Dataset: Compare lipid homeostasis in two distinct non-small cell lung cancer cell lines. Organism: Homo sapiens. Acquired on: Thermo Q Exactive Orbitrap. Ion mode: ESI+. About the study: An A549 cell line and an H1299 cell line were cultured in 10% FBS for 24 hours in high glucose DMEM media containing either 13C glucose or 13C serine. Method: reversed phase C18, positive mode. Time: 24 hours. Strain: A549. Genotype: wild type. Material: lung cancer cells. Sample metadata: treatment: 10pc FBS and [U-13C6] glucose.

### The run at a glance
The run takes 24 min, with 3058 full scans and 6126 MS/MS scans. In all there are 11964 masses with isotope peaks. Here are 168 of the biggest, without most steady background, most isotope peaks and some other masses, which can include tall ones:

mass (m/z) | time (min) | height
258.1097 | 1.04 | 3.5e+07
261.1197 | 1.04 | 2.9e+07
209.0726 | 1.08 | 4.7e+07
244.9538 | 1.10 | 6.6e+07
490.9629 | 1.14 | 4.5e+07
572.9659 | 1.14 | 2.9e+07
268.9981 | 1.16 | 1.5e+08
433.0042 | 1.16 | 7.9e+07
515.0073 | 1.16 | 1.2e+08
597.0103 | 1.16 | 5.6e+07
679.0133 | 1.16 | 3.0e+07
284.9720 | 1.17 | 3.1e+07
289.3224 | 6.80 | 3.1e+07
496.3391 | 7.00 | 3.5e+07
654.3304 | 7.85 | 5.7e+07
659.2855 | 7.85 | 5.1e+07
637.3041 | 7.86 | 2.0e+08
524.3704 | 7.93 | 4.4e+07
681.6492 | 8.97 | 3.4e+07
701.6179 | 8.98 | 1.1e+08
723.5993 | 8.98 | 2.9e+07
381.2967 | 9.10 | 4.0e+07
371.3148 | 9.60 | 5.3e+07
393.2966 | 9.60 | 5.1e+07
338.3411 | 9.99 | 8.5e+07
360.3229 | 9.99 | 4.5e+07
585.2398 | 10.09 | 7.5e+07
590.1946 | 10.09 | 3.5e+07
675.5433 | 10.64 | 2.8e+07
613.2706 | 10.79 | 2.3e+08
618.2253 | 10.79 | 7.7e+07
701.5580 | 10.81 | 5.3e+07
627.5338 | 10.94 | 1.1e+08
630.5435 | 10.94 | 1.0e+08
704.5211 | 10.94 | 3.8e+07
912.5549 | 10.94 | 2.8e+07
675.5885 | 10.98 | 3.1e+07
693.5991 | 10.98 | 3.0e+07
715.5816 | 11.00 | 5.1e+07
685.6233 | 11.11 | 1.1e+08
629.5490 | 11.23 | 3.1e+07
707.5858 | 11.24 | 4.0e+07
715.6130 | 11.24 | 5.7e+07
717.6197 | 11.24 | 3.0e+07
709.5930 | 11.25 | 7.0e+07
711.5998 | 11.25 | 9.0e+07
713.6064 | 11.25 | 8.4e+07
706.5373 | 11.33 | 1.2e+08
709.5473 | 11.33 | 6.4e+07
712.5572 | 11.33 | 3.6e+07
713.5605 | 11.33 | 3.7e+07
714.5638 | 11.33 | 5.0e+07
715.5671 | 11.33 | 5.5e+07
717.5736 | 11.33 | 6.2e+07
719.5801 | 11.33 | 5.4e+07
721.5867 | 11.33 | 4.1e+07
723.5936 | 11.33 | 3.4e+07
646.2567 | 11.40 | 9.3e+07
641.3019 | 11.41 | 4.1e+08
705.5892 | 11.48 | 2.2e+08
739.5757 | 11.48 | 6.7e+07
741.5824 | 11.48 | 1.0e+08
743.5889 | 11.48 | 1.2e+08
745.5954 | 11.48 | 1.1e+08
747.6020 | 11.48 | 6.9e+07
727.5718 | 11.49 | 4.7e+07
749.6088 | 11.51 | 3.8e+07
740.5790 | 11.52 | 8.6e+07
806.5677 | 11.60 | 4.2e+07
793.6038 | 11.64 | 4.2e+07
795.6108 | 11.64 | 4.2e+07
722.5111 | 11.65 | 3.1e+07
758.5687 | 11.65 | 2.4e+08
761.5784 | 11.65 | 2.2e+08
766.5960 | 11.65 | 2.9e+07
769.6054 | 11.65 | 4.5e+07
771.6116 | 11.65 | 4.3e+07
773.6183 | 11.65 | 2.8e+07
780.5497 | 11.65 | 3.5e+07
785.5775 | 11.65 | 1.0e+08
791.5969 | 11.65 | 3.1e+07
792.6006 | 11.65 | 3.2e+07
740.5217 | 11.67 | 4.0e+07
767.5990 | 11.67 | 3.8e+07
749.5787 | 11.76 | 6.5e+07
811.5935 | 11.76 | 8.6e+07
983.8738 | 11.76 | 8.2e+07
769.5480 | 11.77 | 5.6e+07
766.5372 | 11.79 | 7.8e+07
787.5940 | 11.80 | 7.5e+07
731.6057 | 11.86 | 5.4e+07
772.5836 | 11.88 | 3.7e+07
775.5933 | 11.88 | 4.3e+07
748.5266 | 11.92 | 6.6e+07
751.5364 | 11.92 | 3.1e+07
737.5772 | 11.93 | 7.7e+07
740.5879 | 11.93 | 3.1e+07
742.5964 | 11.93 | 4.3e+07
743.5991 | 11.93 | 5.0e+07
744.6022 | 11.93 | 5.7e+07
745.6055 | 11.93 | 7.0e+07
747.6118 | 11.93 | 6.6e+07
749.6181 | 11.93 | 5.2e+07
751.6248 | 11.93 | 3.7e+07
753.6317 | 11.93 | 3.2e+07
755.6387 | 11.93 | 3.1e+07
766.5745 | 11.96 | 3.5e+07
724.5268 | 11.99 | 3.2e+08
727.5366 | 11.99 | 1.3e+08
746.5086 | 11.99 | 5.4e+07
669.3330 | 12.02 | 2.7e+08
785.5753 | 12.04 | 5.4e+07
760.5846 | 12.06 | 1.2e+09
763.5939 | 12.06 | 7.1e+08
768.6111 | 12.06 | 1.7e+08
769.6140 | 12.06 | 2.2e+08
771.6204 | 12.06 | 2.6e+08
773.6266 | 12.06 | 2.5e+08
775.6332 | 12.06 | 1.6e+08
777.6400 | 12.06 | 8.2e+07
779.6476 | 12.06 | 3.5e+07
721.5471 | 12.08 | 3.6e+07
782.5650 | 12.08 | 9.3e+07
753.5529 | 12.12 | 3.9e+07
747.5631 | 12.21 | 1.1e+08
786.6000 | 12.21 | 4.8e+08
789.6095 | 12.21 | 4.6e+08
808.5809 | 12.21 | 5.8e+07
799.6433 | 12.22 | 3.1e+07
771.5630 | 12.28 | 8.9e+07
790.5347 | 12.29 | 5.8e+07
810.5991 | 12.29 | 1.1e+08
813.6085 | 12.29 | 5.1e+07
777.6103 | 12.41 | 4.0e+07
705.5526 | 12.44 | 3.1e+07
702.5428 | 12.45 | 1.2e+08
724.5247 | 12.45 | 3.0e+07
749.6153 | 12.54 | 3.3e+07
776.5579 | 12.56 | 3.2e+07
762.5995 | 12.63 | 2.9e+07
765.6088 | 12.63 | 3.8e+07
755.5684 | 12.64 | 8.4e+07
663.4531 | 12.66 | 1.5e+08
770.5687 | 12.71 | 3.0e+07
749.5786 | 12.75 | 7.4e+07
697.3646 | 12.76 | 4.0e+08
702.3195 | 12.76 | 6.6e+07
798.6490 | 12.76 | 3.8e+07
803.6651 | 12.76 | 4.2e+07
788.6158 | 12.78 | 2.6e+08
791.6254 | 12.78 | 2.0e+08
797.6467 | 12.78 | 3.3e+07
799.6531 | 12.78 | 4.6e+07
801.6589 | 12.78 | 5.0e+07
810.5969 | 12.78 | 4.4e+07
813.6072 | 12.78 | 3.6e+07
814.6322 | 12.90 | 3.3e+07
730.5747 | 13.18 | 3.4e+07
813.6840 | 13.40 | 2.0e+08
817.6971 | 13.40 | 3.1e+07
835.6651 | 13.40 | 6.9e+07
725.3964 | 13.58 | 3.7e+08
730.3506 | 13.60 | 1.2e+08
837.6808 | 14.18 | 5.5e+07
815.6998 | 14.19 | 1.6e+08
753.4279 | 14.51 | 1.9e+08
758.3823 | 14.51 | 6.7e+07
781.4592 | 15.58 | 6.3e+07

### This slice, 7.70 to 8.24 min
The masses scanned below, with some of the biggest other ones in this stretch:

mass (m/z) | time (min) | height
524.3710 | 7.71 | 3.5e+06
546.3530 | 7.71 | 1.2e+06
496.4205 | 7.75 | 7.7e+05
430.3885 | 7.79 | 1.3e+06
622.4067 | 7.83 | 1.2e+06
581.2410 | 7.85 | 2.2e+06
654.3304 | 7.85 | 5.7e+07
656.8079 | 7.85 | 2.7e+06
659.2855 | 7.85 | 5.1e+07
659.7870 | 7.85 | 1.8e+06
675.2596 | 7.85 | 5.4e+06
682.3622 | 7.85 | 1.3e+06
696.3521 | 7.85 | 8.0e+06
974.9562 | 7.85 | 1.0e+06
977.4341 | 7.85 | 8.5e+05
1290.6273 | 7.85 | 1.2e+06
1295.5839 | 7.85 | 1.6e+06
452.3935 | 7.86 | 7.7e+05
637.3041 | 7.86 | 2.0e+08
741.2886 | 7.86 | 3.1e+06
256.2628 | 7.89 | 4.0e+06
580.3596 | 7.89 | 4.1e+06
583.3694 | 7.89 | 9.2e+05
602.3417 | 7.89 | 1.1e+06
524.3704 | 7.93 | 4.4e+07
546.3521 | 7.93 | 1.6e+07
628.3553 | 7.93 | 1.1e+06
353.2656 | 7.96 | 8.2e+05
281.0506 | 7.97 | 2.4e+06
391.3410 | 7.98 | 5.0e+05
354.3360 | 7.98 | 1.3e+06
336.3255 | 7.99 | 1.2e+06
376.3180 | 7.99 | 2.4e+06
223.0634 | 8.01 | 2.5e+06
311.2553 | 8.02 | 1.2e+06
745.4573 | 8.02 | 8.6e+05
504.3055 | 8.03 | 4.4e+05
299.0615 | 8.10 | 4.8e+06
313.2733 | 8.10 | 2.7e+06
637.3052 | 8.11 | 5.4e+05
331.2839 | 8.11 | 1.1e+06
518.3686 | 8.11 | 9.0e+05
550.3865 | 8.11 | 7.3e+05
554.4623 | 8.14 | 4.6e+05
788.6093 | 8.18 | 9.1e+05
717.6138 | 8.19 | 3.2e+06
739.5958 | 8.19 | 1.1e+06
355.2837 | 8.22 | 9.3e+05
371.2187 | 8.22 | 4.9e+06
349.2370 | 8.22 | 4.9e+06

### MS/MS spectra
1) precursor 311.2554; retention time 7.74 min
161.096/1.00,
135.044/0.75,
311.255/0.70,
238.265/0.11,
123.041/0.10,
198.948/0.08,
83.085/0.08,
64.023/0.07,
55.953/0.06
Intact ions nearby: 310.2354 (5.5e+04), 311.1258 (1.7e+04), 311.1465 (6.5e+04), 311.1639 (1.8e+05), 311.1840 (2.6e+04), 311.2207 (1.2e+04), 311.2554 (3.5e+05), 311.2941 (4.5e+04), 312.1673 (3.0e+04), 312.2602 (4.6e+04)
By mass alone: 83.085 C6H11+. Ranked ion formulas (unconfirmed): C17H36NaO3+, score 0.19.

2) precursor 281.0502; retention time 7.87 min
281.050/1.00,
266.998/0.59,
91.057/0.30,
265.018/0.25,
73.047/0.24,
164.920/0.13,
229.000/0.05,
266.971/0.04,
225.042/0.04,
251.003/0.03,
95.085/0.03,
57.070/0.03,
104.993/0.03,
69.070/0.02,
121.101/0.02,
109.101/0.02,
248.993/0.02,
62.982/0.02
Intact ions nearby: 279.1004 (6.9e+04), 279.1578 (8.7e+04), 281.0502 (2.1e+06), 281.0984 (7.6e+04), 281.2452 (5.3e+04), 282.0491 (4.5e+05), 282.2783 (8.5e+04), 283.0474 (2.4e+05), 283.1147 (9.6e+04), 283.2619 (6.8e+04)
Reads as siloxane background ion. Confidence 0.95.

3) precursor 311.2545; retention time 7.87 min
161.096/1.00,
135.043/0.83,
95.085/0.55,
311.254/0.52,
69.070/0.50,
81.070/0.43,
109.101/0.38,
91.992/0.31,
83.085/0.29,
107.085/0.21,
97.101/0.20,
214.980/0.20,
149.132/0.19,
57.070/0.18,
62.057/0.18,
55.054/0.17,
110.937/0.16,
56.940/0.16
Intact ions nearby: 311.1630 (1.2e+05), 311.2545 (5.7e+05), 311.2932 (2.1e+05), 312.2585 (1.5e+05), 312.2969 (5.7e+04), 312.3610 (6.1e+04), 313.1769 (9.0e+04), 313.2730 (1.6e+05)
By mass alone: 109.101 C8H13+, 107.085 C8H11+, 97.101 C7H13+, 95.085 C7H11+, 83.085 C6H11+, 81.070 C6H9+, 69.070 C5H9+, 57.070 C4H9+, 55.054 C4H7+.

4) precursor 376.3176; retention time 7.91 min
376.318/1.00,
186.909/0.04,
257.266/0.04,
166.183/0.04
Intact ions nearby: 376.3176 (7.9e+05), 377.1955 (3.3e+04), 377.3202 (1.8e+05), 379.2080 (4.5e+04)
Ion formula C22H43NNaO2+; adduct and structure open. Another ion of the same compound would help confirm this.

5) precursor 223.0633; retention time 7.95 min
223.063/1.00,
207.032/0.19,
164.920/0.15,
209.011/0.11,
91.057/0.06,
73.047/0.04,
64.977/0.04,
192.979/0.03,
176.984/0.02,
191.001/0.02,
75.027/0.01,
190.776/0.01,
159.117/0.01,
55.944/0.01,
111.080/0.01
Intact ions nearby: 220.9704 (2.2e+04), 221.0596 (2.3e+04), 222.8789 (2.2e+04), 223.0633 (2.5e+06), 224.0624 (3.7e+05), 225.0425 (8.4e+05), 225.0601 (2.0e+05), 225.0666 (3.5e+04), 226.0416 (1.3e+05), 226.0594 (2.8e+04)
Reads as siloxane background ion. Confidence 0.95.

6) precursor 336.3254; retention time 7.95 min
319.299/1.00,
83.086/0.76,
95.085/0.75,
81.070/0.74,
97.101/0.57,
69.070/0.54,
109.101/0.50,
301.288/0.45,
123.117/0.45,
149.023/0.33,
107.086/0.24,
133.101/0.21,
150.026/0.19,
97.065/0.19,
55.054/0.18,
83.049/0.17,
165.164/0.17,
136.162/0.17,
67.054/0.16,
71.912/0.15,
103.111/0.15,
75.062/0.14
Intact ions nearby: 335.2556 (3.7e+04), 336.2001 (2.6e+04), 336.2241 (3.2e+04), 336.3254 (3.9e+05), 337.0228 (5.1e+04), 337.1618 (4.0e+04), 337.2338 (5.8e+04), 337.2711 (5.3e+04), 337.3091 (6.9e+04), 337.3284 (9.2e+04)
Ion formula C22H42NO+; adduct and structure open. Confidence 0.99.
Peak assignments: 55.054 = C4H7+ | 67.054 = C5H7+ | 69.070 = C5H9+ | 81.070 = C6H9+ | 83.049 = C5H7O+ | 83.086 = C6H11+ | 95.085 = C7H11+ | 97.065 = C6H9O+ | 97.101 = C7H13+ | 103.111 = C6H15O+ | 107.086 = C8H11+ | 109.101 = C8H13+ | 123.117 = C9H15+ | 133.101 = C10H13+ | 165.164 = C12H21+ | 301.288 = C22H37+ loss of H2O + NH3 | 319.299 = C22H39O+ loss of NH3

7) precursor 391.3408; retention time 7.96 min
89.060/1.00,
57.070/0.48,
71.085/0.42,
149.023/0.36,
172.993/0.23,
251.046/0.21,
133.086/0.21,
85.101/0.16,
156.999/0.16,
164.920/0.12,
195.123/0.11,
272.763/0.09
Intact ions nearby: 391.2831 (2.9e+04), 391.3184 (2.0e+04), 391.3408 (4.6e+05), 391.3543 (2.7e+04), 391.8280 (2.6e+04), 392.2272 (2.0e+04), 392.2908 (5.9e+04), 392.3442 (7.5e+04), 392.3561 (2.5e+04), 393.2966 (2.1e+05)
Tentatively 2-[2-[2-(2-tetradecoxyethoxy)ethoxy]ethoxy]ethanol, CCCCCCCCCCCCCCOCCOCCOCCOCCO or a related isomer (C22H46O5, [M+H]+). Confidence 0.52.
Candidates for C22H46O5 [M+H]+, with the chance of each: 2-[2-[2-(2-tetradecoxyethoxy)ethoxy]ethoxy]ethanol, CCCCCCCCCCCCCCOCCOCCOCCOCCO, p=0.44 | something else, p=0.56
Peak assignments: 57.070 = C4H9+ | 71.085 = C5H11+ | 85.101 = C6H13+ | 195.123 = C8H19O5+

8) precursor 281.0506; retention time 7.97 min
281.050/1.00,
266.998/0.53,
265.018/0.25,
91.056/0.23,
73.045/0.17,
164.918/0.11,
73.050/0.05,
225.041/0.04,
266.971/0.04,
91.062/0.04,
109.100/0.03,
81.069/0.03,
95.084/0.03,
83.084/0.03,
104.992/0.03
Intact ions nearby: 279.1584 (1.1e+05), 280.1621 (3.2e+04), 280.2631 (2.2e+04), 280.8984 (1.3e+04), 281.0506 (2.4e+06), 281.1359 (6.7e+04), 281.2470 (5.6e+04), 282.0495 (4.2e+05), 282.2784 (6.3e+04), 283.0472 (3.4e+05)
Reads as siloxane background ion. Confidence 0.95.

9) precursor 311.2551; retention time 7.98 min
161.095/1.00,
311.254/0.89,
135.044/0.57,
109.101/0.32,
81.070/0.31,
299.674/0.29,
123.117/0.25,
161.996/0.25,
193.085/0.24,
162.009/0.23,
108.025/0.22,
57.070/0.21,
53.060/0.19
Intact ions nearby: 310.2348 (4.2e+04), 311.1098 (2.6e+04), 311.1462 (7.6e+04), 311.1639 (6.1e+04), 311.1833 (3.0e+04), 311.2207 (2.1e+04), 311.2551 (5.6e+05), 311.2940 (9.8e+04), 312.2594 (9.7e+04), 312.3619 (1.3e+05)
By mass alone: 109.101 C8H13+, 81.070 C6H9+, 57.070 C4H9+. Ranked ion formulas (unconfirmed): C17H36NaO3+, score 0.09.

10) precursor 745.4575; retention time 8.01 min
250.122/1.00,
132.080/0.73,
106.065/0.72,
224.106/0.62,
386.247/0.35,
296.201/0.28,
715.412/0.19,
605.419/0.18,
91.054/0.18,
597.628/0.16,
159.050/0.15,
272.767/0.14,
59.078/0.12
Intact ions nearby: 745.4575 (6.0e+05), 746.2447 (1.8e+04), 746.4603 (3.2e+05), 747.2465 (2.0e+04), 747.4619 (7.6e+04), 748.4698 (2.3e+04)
By mass alone: 132.080 C9H10N+, 106.065 C7H8N+, 91.054 C7H7+.

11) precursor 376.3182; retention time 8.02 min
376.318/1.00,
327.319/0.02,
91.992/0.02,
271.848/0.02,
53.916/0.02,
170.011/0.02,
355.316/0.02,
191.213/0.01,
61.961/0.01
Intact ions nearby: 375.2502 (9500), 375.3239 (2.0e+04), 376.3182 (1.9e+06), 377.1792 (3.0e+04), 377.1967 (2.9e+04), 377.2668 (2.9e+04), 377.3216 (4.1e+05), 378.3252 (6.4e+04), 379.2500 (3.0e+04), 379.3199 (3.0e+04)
Ion formula C22H43NNaO2+; adduct and structure open. Another ion of the same compound would help confirm this.

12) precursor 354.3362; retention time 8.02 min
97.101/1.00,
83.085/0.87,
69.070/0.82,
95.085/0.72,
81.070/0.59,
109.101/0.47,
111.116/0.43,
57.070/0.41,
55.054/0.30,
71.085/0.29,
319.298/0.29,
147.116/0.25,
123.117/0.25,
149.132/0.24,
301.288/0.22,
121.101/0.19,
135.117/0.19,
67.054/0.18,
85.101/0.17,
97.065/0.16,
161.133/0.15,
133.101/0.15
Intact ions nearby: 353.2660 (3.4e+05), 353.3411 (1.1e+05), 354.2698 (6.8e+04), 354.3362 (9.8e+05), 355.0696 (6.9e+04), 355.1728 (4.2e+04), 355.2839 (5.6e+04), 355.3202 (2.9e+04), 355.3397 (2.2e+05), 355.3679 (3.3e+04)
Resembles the [M+H]+ spectrum of FA 22:1 amide (m/z 338.3417); the precursor differs by +O. Ion C22H44NO2+, neutral C22H43NO2. Suggests an extra oxygen (hydroxylated or oxidized form). The link is tentative.
Peak assignments: 55.054 = C4H7+ | 57.070 = C4H9+ | 67.054 = C5H7+ | 69.070 = C5H9+ | 71.085 = C5H11+ | 81.070 = C6H9+ | 83.085 = C6H11+ | 85.101 = C6H13+ | 95.085 = C7H11+ | 97.065 = C6H9O+ | 97.101 = C7H13+ | 109.101 = C8H13+ | 111.116 = C8H15+ | 121.101 = C9H13+ | 123.117 = C9H15+ | 135.117 = C10H15+ | 149.132 = C11H17+ | 319.298 = C22H39O+ loss of H2O + NH3

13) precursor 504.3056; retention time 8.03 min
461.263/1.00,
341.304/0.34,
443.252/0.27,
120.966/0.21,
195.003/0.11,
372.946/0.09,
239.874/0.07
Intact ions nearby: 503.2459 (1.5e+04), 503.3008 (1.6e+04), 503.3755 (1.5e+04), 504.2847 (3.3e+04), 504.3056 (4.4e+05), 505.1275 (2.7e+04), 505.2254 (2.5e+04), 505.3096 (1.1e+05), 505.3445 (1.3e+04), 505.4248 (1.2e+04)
LPE 18:0, C23H48NO7P, [M+Na]+ (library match).
Peak assignments: 195.003 = C3H9NaO6P+ | 341.304 = C21H41O3+ | 443.252 = C21H41NaO6P+ loss of C2H7NO | 461.263 = C21H43NaO7P+ loss of C2H5N

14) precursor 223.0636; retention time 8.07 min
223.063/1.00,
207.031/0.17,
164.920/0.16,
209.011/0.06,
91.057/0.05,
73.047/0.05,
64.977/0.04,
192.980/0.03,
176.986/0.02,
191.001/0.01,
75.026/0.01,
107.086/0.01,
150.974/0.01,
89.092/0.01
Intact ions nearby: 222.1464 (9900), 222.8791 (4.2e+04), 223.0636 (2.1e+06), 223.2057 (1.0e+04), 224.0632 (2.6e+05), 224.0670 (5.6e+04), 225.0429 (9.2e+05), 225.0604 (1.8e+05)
Reads as siloxane background ion. Confidence 0.95.

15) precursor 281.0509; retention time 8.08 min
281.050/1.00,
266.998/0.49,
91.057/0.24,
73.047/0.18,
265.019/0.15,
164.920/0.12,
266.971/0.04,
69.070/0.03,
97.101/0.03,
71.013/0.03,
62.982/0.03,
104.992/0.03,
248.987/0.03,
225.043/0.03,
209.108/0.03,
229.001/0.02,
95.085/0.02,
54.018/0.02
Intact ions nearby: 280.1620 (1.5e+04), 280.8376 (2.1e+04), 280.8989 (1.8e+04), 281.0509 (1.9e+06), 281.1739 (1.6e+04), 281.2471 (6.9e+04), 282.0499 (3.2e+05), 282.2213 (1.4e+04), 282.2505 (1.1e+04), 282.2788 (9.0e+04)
Reads as siloxane background ion. Confidence 0.95.

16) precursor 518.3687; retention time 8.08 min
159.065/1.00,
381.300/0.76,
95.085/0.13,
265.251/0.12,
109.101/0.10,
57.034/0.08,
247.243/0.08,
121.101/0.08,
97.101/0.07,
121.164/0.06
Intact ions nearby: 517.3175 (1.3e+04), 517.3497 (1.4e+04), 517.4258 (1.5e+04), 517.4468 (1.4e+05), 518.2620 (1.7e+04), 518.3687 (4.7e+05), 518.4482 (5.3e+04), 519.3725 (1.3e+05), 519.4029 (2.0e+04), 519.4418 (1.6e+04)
Likely formula C27H48O8 ([M+NH4]+, ion C27H52NO8+). Confidence 0.99.
Candidates for C27H48O8 [M+NH4]+, with the chance of each: 2,3-diacetyloxypropyl 12-acetyloxyoctadecanoate, CCCCCCC(CCCCCCCCCCC(=O)OCC(COC(C)=O)OC(C)=O)OC(C)=O, p=0.45 | 1,3-diacetyloxypropan-2-yl 12-acetyloxyoctadecanoate, CCCCCCC(CCCCCCCCCCC(=O)OC(COC(C)=O)COC(C)=O)OC(C)=O, p=0.07 | CCCCCCCC(CCCCCCCCCC(=O)OCC(COC(C)=O)OC(C)=O)OC(C)=O, p=0.06 | 2,3-diacetyloxypropyl 9-acetyloxyoctadecanoate, CCCCCCCCCC(CCCCCCCC(=O)OCC(COC(C)=O)OC(C)=O)OC(C)=O, p=0.04 | 1,3-diacetyloxypropan-2-yl 10-acetyloxyoctadecanoate, CCCCCCCCC(CCCCCCCCC(=O)OC(COC(C)=O)COC(C)=O)OC(C)=O, p=0.03 | something else, p=0.35
Peak assignments: 57.034 = C3H5O+ | 95.085 = C7H11+ | 97.101 = C7H13+ | 109.101 = C8H13+ | 121.101 = C9H13+ | 159.065 = C7H11O4+ | 381.300 = C23H41O4+

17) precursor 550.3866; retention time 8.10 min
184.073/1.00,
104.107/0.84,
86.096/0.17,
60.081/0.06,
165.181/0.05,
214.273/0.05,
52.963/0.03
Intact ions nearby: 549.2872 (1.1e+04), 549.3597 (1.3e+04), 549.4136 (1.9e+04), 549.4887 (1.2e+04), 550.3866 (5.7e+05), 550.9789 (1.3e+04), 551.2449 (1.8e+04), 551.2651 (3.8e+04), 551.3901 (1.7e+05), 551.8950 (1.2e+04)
Lipid: LPC 20:1 (C28H56NO7P, [M+H]+).
Peak assignments: 60.081 = C3H10N+ | 86.096 = C5H12N+ | 104.107 = C5H14NO+ | 184.073 = C5H15NO4P+

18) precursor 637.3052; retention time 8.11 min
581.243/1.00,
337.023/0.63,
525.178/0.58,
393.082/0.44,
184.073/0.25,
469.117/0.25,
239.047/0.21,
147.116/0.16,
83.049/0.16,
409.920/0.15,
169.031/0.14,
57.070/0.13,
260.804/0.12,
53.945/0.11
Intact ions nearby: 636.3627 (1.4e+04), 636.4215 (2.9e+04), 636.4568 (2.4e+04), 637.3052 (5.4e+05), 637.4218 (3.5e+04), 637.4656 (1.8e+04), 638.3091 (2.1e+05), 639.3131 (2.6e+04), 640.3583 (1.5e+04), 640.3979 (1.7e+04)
[M+H]+ of C33H50O8P2; best candidate, uncertain: CC(C)(C)c1ccc(OP2(=O)OCC3(CO2)COP(=O)(Oc2ccc(C(C)(C)C)cc2C(C)(C)C)OC3)c(C(C)(C)C)c1. Confidence 0.64. Class: Organic phosphoric acids and derivatives.
Candidates for C33H50O8P2 [M+H]+, with the chance of each: CC(C)(C)c1ccc(OP2(=O)OCC3(CO2)COP(=O)(Oc2ccc(C(C)(C)C)cc2C(C)(C)C)OC3)c(C(C)(C)C)c1, p=0.64 | something else, p=0.36
Peak assignments: 57.070 = C4H9+ | 83.049 = C5H7O+ | 147.116 = C11H15+ | 239.047 = C11H12O4P+ | 337.023 = C11H15O8P2+ | 469.117 = C21H27O8P2+ | 525.178 = C25H35O8P2+ | 581.243 = C29H43O8P2+ loss of C4H8

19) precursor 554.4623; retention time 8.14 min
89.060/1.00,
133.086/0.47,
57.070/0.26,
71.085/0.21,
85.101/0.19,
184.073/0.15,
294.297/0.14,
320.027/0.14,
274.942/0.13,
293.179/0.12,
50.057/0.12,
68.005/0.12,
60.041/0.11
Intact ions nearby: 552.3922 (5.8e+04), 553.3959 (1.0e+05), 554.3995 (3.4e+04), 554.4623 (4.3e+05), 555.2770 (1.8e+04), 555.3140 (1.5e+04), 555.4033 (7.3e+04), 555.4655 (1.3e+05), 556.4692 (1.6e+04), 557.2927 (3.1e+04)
Tentatively CCCCCCCCCCCCCCCOCCOCCOCCOCCOCCOCCOCCO or a related isomer (C29H60O8, [M+NH4]+). Confidence 0.52.
Peak assignments: 57.070 = C4H9+ | 71.085 = C5H11+ | 85.101 = C6H13+

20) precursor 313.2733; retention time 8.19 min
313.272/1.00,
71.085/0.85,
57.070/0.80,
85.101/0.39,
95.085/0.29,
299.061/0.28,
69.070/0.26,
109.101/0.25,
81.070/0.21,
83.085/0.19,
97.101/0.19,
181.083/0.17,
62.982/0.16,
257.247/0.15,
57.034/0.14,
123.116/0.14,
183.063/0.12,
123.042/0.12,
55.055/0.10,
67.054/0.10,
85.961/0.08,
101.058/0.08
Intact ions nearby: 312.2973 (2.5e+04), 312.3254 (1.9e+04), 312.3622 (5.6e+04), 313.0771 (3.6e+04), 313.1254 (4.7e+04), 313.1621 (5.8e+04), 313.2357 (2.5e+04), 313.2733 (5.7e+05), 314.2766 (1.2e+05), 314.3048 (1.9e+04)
Likely the lipid MG 16:0 (C19H38O4, [M+H-H2O]+). Confidence 0.89.
Peak assignments: 55.055 = C4H7+ | 57.034 = C3H5O+ | 57.070 = C4H9+ | 67.054 = C5H7+ | 69.070 = C5H9+ | 71.085 = C5H11+ | 81.070 = C6H9+ | 83.085 = C6H11+ | 85.101 = C6H13+ | 95.085 = C7H11+ | 97.101 = C7H13+ | 109.101 = C8H13+ | 123.116 = C9H15+ | 257.247 = C16H33O2+ loss of C3H4O | 313.272 = C19H37O3+ precursor

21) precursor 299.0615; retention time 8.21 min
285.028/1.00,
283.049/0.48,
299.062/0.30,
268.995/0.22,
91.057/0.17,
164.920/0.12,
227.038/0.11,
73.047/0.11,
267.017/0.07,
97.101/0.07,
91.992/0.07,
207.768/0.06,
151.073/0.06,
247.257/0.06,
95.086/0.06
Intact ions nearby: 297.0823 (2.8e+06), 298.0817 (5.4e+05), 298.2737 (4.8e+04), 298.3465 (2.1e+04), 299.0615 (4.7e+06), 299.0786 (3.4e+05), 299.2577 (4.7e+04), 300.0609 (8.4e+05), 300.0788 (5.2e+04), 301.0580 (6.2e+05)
By mass alone: 97.101 C7H13+, 95.086 C7H11+.

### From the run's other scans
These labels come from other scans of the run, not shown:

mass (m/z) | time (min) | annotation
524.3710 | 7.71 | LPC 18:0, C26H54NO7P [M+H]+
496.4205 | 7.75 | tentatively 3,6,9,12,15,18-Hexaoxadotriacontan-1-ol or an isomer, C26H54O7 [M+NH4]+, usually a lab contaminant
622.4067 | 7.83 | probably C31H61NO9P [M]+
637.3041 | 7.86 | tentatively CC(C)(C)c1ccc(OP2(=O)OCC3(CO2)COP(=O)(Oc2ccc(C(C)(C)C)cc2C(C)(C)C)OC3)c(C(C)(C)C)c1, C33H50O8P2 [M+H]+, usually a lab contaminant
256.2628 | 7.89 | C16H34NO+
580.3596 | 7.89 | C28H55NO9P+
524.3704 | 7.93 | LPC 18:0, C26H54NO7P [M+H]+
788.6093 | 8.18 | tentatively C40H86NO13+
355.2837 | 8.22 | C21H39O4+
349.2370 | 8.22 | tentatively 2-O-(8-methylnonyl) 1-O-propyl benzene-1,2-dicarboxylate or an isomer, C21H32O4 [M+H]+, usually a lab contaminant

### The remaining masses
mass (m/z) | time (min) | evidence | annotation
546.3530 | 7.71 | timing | probably [M+Na]+ of the molecule that gives 524.3710 (LPC 18:0)
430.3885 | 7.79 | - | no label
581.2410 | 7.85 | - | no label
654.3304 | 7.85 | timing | probably [M+NH4]+ of the molecule that gives 637.3041 (C33H50O8P2), usually a lab contaminant
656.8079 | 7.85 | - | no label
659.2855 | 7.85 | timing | probably [M+Na]+ of the molecule that gives 637.3041 (C33H50O8P2), usually a lab contaminant
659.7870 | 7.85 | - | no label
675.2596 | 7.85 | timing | probably [M+K]+ of the molecule that gives 637.3041 (C33H50O8P2), usually a lab contaminant
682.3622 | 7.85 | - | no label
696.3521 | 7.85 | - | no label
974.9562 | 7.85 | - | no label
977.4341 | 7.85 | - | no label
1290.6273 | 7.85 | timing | probably [2M+NH4]+ of the molecule that gives 637.3041 (C33H50O8P2), usually a lab contaminant
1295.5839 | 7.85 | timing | probably [2M+Na]+ of the molecule that gives 637.3041 (C33H50O8P2), usually a lab contaminant
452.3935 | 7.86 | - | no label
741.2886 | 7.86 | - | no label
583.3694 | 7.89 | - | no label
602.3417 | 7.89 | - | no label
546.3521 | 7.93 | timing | probably [M+Na]+ of the molecule that gives 524.3704 (LPC 18:0)
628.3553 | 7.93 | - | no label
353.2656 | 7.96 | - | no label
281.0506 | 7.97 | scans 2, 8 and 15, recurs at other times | probably a siloxane background ion (perhaps background, or a peak's tail)
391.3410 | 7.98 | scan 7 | tentatively 2-[2-[2-(2-tetradecoxyethoxy)ethoxy]ethoxy]ethanol or an isomer, C22H46O5 [M+H]+, usually a lab contaminant
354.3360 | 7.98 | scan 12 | probably C22H43NO2 [M+H]+
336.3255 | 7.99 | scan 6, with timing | probably [M+H-H2O]+ of the molecule that gives 354.3360 (C22H43NO2)
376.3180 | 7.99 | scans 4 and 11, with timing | probably [M+Na]+ of the molecule that gives 354.3360 (C22H43NO2)
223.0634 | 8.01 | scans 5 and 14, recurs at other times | probably a siloxane background ion (perhaps background, or a peak's tail)
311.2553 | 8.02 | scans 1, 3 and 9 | no label
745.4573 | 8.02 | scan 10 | no label
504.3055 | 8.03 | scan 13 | putatively LPE 18:0, C23H48NO7P [M+Na]+
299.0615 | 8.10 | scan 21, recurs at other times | no label (perhaps background, or a peak's tail)
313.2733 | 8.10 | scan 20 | likely MG 16:0, C19H38O4 [M+H-H2O]+
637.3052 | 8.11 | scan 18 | tentatively CC(C)(C)c1ccc(OP2(=O)OCC3(CO2)COP(=O)(Oc2ccc(C(C)(C)C)cc2C(C)(C)C)OC3)c(C(C)(C)C)c1, C33H50O8P2 [M+H]+, usually a lab contaminant
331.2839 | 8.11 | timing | probably [M+H]+ of the molecule that gives 313.2733 (likely MG 16:0)
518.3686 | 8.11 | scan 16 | probably C27H48O8 [M+NH4]+
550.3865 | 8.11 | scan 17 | LPC 20:1, C28H56NO7P [M+H]+
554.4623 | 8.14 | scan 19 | tentatively CCCCCCCCCCCCCCCOCCOCCOCCOCCOCCOCCOCCO or an isomer, C29H60O8 [M+NH4]+, usually a lab contaminant
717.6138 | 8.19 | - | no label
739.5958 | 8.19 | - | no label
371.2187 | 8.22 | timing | probably [M+Na]+ of the molecule that gives 349.2370 (C21H32O4), usually a lab contaminant

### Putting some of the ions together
- At 7.71 min, 2 masses probably come from one molecule, LPC 18:0 (C26H54NO7P): 524.3710 [M+H]+ and 546.3530 [M+Na]+.
- At 7.86 min, 6 masses probably come from one molecule, tentatively CC(C)(C)c1ccc(OP2(=O)OCC3(CO2)COP(=O)(Oc2ccc(C(C)(C)C)cc2C(C)(C)C)OC3)c(C(C)(C)C)c1 (C33H50O8P2), usually a lab contaminant: 637.3041 [M+H]+, 659.2855 [M+Na]+, 654.3304 [M+NH4]+, 675.2596 [M+K]+, 1295.5839 [2M+Na]+ and 1290.6273 [2M+NH4]+.
- At 7.93 min, 2 masses probably come from one molecule, LPC 18:0 (C26H54NO7P): 524.3704 [M+H]+ and 546.3521 [M+Na]+.
- At 7.98 min, 3 masses probably come from one molecule, C22H43NO2: 354.3360 [M+H]+, 376.3180 [M+Na]+ and 336.3255 [M+H-H2O]+.
- At 8.10 min, 2 masses probably come from one molecule, likely MG 16:0 (C19H38O4): 313.2733 [M+H-H2O]+ and 331.2839 [M+H]+.
- At 8.22 min, 2 masses probably come from one molecule, tentatively 2-O-(8-methylnonyl) 1-O-propyl benzene-1,2-dicarboxylate or an isomer (C21H32O4), usually a lab contaminant: 349.2370 [M+H]+ and 371.2187 [M+Na]+.